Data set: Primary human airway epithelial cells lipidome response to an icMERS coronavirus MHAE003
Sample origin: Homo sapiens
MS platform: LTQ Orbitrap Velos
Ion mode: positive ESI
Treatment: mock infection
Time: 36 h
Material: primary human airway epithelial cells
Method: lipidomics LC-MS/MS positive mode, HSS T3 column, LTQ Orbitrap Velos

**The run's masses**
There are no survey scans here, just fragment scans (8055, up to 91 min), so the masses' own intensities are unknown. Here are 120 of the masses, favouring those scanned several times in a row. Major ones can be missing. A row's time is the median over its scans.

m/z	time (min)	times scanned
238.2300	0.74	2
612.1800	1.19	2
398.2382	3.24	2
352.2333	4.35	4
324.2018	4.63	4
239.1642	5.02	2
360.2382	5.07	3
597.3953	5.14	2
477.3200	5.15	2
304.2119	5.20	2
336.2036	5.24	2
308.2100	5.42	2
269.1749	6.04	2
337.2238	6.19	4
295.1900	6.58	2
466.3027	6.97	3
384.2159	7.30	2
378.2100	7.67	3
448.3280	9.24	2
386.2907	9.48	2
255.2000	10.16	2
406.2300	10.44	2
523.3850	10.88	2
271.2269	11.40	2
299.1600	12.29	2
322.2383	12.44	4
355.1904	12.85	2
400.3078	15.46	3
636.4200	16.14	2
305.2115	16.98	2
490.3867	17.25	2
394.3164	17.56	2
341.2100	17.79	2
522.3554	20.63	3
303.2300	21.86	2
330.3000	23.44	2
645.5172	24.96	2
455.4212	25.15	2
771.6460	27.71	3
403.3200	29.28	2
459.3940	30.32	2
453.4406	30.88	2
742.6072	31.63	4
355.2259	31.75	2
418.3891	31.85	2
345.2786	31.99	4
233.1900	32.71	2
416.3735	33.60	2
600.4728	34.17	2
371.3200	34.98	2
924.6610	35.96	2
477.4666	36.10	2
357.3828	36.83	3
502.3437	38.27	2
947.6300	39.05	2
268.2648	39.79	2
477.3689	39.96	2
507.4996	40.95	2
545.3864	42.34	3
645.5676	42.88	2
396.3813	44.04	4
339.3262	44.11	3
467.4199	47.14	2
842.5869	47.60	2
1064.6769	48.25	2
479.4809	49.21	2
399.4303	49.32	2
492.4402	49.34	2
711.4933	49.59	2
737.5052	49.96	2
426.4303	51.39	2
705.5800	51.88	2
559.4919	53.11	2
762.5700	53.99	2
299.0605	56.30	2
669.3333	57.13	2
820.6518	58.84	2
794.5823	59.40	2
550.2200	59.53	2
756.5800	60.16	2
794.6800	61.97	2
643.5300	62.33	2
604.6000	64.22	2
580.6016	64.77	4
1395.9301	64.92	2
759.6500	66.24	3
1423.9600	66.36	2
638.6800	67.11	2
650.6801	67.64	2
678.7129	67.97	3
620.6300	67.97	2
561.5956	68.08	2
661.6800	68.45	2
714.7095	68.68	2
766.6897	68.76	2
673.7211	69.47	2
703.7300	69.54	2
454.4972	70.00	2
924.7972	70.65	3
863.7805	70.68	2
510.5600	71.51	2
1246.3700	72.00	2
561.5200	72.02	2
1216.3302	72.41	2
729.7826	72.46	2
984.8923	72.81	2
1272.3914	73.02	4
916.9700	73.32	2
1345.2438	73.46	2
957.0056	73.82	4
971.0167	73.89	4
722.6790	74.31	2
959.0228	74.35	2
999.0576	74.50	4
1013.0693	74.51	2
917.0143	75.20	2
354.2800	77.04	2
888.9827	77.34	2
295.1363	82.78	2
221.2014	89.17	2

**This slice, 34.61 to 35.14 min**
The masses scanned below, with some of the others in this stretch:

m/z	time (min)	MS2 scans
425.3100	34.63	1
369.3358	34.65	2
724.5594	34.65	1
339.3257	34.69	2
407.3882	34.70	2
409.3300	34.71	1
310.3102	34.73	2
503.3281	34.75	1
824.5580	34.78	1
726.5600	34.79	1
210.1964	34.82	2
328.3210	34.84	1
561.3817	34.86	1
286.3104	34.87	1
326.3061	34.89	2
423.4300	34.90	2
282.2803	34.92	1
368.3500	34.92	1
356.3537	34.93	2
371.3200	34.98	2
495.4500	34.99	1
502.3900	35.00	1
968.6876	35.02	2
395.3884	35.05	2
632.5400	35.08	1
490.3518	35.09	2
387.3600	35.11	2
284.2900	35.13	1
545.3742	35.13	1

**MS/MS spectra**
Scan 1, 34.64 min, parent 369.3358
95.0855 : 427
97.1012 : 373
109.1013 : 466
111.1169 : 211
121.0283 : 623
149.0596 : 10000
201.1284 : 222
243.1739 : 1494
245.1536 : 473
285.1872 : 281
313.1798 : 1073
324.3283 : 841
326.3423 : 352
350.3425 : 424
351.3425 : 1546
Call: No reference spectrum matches. Candidate ion formulas, none certain: C23H45O3+, score 0.25.

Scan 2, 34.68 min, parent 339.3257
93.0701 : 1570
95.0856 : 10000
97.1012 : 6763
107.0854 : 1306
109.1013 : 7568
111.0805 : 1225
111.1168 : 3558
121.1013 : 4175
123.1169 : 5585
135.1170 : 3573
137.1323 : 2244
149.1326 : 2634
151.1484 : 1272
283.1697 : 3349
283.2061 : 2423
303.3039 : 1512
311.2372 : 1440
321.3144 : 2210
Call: Likely formula C22H42O2 ([M+H]+, ion C22H43O2+). (p = 0.93).
Assigned peaks:
- 321.3144 = C22H41O+
- 303.3039 = C22H39+
- 151.1484 = C11H19+
- 149.1326 = C11H17+
- 137.1323 = C10H17+
- 135.1170 = C10H15+
- 123.1169 = C9H15+
- 121.1013 = C9H13+
- 111.1168 = C8H15+
- 111.0805 = C7H11O+
- 109.1013 = C8H13+
- 107.0854 = C8H11+
- 97.1012 = C7H13+
- 95.0856 = C7H11+
- 93.0701 = C7H9+

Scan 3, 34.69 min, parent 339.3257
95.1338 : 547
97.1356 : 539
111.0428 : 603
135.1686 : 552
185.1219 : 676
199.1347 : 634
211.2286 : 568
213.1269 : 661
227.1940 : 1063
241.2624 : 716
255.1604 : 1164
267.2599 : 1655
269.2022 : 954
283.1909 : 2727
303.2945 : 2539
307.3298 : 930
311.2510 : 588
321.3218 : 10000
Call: Tentative composition C22H43O2+. Some main peaks are unassigned, so the spectrum may be mixed.

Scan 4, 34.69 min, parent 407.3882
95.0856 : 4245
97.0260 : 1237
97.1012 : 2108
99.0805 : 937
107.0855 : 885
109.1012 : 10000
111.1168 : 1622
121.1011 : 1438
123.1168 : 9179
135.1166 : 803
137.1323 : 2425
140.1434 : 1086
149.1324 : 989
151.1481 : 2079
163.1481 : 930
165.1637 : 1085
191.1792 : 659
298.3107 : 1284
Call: Likely formula C27H50O2 ([M+H]+, ion C27H51O2+). (p = 0.89).
Assigned peaks:
- 191.1792 = C14H23+
- 165.1637 = C12H21+
- 163.1481 = C12H19+
- 151.1481 = C11H19+
- 149.1324 = C11H17+
- 137.1323 = C10H17+
- 135.1166 = C10H15+
- 123.1168 = C9H15+
- 121.1011 = C9H13+
- 111.1168 = C8H15+
- 109.1012 = C8H13+
- 107.0855 = C8H11+
- 99.0805 = C6H11O+
- 97.1012 = C7H13+
- 95.0856 = C7H11+

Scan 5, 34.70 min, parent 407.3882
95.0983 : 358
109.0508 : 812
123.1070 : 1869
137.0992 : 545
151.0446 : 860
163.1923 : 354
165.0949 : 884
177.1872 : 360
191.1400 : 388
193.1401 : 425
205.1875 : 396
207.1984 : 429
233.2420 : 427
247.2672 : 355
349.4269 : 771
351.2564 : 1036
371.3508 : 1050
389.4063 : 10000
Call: Composition C27H51O2+; not identified further. A better scan would help confirm this. Some main peaks are unassigned, so the spectrum may be mixed.

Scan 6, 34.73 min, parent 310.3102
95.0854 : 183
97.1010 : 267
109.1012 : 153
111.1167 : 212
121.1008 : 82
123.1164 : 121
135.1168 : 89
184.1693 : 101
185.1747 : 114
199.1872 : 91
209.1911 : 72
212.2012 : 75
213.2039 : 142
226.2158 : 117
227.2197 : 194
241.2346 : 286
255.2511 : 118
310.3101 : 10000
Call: Likely formula C20H39NO ([M+H]+, ion C20H40NO+). (p = 0.77).
Assigned peaks:
- 310.3101 = precursor
- 226.2158 = C14H28NO+
- 212.2012 = C13H26NO+
- 209.1911 = C14H25O+
- 184.1693 = C11H22NO+
- 135.1168 = C10H15+
- 123.1164 = C9H15+
- 121.1008 = C9H13+
- 111.1167 = C8H15+
- 109.1012 = C8H13+
- 97.1010 = C7H13+
- 95.0854 = C7H11+

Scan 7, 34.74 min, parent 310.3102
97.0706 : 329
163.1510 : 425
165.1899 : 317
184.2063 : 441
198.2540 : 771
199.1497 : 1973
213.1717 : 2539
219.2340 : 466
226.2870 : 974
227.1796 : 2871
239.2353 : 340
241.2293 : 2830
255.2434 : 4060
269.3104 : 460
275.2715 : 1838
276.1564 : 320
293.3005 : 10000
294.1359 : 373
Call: Tentative composition C20H40NO+. A better scan would help confirm this. Some main peaks are unassigned, so the spectrum may be mixed.

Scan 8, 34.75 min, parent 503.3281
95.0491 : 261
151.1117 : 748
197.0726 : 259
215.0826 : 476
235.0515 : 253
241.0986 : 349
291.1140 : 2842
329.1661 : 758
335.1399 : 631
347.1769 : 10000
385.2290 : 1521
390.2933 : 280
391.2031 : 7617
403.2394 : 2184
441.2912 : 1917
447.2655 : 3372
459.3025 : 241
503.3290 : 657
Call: Likely formula C30H47O4P ([M+H]+, ion C30H48O4P+). (p = 0.96).
Candidates for C30H47O4P [M+H]+, with the chance of each:
- bis(2,4-ditert-butylphenyl) 2-hydroxyethyl phosphite, CC(C)(C)c1ccc(OP(OCCO)Oc2ccc(C(C)(C)C)cc2C(C)(C)C)c(C(C)(C)C)c1: 0.42
- not listed: 0.58
Assigned peaks:
- 503.3290 = precursor
- 447.2655 = C26H40O4P+
- 403.2394 = C24H36O3P+
- 391.2031 = C22H32O4P+
- 347.1769 = C20H28O3P+
- 335.1399 = C18H24O4P+
- 291.1140 = C16H20O3P+
- 215.0826 = C10H16O3P+
- 151.1117 = C10H15O+

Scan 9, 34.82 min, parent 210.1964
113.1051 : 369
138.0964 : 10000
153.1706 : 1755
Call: Composition C12H24N3+; not identified further. A better scan would help confirm this. Some main peaks are unassigned, so the spectrum may be mixed.

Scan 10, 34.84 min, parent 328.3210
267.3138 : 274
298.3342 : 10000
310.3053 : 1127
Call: Tentative composition C20H42NO2+. Some main peaks are unassigned, so the spectrum may be mixed.

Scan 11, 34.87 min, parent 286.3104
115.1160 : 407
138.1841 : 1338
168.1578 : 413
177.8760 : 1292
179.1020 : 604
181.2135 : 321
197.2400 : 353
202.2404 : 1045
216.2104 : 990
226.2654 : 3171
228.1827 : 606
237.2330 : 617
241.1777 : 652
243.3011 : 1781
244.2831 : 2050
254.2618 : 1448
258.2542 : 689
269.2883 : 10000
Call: Tentative composition C18H40NO+.

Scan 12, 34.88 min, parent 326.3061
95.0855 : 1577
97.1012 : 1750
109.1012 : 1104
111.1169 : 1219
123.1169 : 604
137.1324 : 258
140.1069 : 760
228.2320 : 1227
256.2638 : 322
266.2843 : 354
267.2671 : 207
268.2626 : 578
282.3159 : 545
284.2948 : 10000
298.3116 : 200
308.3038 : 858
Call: Likely formula C20H39NO2 ([M+H]+, ion C20H40NO2+). (p = 0.80).
Assigned peaks:
- 284.2948 = C18H38NO+
- 282.3159 = C19H40N+
- 268.2626 = C17H34NO+
- 228.2320 = C14H30NO+
- 140.1069 = C8H14NO+
- 123.1169 = C9H15+
- 111.1169 = C8H15+
- 109.1012 = C8H13+
- 97.1012 = C7H13+
- 95.0855 = C7H11+

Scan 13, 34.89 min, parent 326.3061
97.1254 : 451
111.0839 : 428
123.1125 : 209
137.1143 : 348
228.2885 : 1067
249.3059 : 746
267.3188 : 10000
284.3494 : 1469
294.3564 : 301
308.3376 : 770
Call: Tentative composition C20H40NO2+. Some main peaks are unassigned, so the spectrum may be mixed.

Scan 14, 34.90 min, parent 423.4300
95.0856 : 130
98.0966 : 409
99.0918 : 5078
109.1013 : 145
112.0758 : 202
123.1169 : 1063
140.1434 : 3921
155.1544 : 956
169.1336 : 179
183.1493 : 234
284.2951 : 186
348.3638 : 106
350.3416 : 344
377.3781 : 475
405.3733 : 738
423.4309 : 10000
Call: [M+H]+ of C27H54N2O; a weak lead is N-(2,2,6,6-tetramethylpiperidin-4-yl)octadecanamide, CCCCCCCCCCCCCCCCCC(=O)NC1CC(C)(C)NC(C)(C)C1 or something close to it. (p = 0.65).
Assigned peaks:
- 423.4309 = precursor
- 377.3781 = C26H49O+
- 350.3416 = C23H44NO+
- 183.1493 = C10H19N2O+
- 155.1544 = C9H19N2+
- 140.1434 = C9H18N+
- 123.1169 = C9H15+
- 99.0918 = C5H11N2+
- 98.0966 = C6H12N+

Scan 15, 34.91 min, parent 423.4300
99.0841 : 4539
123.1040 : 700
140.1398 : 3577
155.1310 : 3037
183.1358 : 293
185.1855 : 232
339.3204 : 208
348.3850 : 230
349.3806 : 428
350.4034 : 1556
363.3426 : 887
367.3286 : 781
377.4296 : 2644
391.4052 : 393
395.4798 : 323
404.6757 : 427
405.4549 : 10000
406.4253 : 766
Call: Tentative composition C27H55N2O+. A better scan would help confirm this. Some main peaks are unassigned, so the spectrum may be mixed.

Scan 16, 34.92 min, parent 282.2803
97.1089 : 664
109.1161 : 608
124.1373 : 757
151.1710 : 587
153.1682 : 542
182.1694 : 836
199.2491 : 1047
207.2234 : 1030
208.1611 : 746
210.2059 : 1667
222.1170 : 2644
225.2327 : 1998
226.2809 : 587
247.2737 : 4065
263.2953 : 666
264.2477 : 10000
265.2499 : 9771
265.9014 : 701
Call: Tentative composition C18H36NO+. A better scan would help confirm this. Some main peaks are unassigned, so the spectrum may be mixed.

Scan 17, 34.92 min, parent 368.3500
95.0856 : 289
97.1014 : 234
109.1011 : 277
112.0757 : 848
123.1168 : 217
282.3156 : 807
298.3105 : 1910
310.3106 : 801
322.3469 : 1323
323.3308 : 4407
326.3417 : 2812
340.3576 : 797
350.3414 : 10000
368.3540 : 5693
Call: Tentative composition C23H46NO2+. A better scan would help confirm this. (p = 0.71).
Assigned peaks:
- 368.3540 = precursor
- 350.3414 = C23H44NO+
- 340.3576 = C22H46NO+
- 326.3417 = C21H44NO+
- 323.3308 = C22H43O+
- 322.3469 = C22H44N+
- 310.3106 = C20H40NO+
- 298.3105 = C19H40NO+
- 282.3156 = C19H40N+

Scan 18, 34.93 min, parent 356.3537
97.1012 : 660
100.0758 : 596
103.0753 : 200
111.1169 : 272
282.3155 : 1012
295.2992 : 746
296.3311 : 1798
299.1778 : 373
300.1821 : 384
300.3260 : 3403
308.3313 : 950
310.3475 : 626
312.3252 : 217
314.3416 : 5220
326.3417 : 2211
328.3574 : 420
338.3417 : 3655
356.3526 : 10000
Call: Likely formula C22H45NO2 ([M+H]+, ion C22H46NO2+). (p = 0.97).
Assigned peaks:
- 356.3526 = precursor
- 338.3417 = C22H44NO+
- 328.3574 = C21H46NO+
- 326.3417 = C21H44NO+
- 314.3416 = C20H44NO+
- 312.3252 = C20H42NO+
- 310.3475 = C21H44N+
- 308.3313 = C21H42N+
- 300.3260 = C19H42NO+
- 296.3311 = C20H42N+
- 295.2992 = C20H39O+
- 282.3155 = C19H40N+
- 111.1169 = C8H15+
- 100.0758 = C5H10NO+
- 97.1012 = C7H13+

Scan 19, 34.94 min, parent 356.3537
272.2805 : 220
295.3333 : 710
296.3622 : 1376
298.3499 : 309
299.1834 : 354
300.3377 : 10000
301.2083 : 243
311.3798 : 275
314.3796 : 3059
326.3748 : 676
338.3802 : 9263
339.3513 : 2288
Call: Composition C22H46NO2+; not identified further. A better scan would help confirm this.

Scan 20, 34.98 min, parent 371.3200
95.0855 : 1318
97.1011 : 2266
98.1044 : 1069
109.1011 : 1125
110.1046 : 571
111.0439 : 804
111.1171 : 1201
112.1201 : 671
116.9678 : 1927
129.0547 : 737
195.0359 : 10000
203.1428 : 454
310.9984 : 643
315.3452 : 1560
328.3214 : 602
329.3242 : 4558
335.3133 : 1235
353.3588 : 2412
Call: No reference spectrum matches. No confident formula. Fragments with one fitting formula: 111.1171 C8H15+, 109.1011 C8H13+, 97.1011 C7H13+, 95.0855 C7H11+.

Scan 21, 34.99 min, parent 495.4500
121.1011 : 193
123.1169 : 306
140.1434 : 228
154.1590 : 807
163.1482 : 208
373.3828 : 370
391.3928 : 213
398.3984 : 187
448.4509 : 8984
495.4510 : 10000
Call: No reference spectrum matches. Candidate ion formulas, none certain: C30H59N2O3+, score 0.55. Under C30H59N2O3+: peaks explained: 373.3828 C27H49+, 154.1590 C10H20N+.

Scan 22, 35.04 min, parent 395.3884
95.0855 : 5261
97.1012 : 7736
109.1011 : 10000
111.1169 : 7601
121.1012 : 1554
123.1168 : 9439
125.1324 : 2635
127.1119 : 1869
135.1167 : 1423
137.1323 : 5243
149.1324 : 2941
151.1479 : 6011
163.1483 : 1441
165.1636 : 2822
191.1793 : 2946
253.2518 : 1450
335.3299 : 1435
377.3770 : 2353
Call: Likely formula C26H50O2 ([M+H]+, ion C26H51O2+). (p = 0.81).
Assigned peaks:
- 377.3770 = C26H49O+
- 335.3299 = C23H43O+
- 253.2518 = C17H33O+
- 191.1793 = C14H23+
- 165.1636 = C12H21+
- 163.1483 = C12H19+
- 151.1479 = C11H19+
- 149.1324 = C11H17+
- 137.1323 = C10H17+
- 135.1167 = C10H15+
- 127.1119 = C8H15O+
- 125.1324 = C9H17+
- 123.1168 = C9H15+
- 121.1012 = C9H13+
- 111.1169 = C8H15+
- 109.1011 = C8H13+
- 97.1012 = C7H13+
- 95.0855 = C7H11+

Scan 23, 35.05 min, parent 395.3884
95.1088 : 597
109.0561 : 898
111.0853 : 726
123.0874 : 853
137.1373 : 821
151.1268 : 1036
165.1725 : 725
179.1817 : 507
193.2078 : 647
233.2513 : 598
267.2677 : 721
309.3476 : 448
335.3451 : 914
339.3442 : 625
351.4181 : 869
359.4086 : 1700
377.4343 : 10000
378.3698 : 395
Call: Composition C26H51O2+; not identified further. A better scan would help confirm this. Some main peaks are unassigned, so the spectrum may be mixed.

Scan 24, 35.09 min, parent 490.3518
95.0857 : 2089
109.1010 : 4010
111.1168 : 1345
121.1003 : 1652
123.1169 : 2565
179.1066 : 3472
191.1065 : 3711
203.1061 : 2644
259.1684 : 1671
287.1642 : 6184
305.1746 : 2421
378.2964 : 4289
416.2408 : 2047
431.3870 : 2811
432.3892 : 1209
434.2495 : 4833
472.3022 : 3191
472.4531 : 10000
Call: Tentative composition C29H48NO5+. A better scan would help confirm this. (p = 0.71).
Assigned peaks:
- 305.1746 = C18H25O4+
- 287.1642 = C18H23O3+
- 259.1684 = C17H23O2+
- 203.1061 = C13H15O2+
- 191.1065 = C12H15O2+
- 179.1066 = C11H15O2+
- 123.1169 = C9H15+
- 121.1003 = C9H13+
- 111.1168 = C8H15+
- 109.1010 = C8H13+
- 95.0857 = C7H11+

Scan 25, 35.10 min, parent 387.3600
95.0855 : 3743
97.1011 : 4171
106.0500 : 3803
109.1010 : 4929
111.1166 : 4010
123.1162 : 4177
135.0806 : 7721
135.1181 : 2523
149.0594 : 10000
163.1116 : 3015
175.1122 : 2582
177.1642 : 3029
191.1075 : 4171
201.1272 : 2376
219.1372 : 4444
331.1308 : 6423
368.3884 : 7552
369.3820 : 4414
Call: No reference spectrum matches. No confident formula. Fragments with one fitting formula: 123.1162 C9H15+, 111.1166 C8H15+, 109.1010 C8H13+, 106.0500 C3H8NO3+, 97.1011 C7H13+, 95.0855 C7H11+.

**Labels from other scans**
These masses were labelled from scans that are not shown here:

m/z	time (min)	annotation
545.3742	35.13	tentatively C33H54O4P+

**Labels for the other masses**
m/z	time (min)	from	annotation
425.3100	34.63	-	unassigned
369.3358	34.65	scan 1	unassigned
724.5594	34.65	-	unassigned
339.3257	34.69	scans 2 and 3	probably C22H42O2 [M+H]+
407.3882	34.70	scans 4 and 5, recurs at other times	probably C27H50O2 [M+H]+ (perhaps background, or a peak's tail)
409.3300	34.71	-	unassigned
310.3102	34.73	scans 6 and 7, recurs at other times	probably C20H39NO [M+H]+ (perhaps background, or a peak's tail)
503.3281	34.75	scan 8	probably C30H47O4P [M+H]+
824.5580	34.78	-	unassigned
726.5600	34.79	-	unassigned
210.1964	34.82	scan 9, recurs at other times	probably C12H24N3+ (the spectrum may be mixed) (perhaps background, or a peak's tail)
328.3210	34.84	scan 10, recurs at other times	tentatively C20H42NO2+ (the spectrum may be mixed) (perhaps background, or a peak's tail)
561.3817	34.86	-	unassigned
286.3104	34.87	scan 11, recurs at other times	tentatively C18H40NO+ (perhaps background, or a peak's tail)
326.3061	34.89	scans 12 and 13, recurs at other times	probably C20H39NO2 [M+H]+ (perhaps background, or a peak's tail)
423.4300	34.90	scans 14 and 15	tentatively N-(2,2,6,6-tetramethylpiperidin-4-yl)octadecanamide or an isomer, C27H54N2O [M+H]+, usually a lab contaminant
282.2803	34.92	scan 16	tentatively C18H36NO+ (the spectrum may be mixed)
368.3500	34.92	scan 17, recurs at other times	tentatively C23H46NO2+ (perhaps background, or a peak's tail)
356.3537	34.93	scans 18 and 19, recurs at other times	probably C22H45NO2 [M+H]+ (perhaps background, or a peak's tail)
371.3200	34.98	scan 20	unassigned
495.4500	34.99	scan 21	unassigned
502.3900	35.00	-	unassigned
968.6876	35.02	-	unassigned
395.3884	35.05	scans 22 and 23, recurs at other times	probably C26H50O2 [M+H]+ (perhaps background, or a peak's tail)
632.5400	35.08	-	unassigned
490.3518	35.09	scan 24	tentatively C29H48NO5+
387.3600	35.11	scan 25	unassigned
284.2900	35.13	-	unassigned